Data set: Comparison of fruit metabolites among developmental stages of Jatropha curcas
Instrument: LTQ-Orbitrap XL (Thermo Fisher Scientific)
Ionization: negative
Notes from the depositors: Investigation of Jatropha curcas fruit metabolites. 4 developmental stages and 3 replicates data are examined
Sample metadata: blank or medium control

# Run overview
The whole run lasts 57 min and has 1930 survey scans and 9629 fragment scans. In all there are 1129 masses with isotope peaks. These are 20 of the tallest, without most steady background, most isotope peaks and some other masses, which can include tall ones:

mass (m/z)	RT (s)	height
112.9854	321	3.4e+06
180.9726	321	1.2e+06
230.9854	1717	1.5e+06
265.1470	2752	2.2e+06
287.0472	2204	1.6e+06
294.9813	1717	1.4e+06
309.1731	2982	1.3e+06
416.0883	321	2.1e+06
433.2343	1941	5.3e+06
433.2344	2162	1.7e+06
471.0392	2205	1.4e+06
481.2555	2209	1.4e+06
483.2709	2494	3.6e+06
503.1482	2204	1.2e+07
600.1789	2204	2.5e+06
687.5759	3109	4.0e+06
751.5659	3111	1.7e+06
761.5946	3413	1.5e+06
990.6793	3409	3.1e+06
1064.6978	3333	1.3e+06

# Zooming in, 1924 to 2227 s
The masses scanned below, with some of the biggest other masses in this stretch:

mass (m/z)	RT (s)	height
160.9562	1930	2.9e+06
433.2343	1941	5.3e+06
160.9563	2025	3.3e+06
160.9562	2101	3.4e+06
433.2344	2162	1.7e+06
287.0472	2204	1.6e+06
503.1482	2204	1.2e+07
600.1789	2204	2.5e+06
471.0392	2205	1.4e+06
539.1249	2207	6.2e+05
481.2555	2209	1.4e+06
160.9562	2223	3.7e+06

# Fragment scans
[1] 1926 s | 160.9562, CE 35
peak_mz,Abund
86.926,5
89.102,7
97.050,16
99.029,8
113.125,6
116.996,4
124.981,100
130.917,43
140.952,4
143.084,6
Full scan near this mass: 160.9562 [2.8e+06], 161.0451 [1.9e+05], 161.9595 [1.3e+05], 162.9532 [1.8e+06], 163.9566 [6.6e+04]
Ion formula C6H3Cl2O-; adduct and structure open. May be an in-source fragment.

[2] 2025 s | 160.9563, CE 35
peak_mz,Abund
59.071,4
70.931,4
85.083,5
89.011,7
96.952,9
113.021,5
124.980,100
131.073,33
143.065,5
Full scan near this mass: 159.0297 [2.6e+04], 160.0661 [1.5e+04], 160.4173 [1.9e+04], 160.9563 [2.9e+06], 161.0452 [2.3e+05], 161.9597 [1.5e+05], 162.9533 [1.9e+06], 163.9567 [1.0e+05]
Ion formula C6H3Cl2O-; adduct and structure open. May be an in-source fragment.

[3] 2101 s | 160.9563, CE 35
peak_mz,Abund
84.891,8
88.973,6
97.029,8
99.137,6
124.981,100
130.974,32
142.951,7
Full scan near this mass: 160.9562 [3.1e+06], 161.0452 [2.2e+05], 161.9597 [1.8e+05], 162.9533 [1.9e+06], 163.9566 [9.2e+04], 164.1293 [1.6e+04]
Ion formula C6H3Cl2O-; adduct and structure open. May be an in-source fragment.

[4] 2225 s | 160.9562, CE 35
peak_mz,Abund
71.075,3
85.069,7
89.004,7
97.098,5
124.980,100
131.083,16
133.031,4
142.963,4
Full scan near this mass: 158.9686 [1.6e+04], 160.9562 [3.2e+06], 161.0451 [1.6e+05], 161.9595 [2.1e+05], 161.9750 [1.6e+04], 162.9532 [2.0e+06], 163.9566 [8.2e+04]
Ion formula C6H3Cl2O-; adduct and structure open. May be an in-source fragment.

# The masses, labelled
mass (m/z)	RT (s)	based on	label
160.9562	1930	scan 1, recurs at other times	probably C6H3Cl2O- (perhaps background, or a peak's tail)
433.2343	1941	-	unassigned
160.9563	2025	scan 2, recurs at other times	C6H3Cl2O- (perhaps background, or a peak's tail)
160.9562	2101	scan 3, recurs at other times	probably C6H3Cl2O- (perhaps background, or a peak's tail)
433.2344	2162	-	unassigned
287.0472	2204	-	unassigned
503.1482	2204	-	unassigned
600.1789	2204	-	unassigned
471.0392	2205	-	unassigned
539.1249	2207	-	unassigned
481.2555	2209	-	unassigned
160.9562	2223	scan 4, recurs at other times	C6H3Cl2O- (perhaps background, or a peak's tail)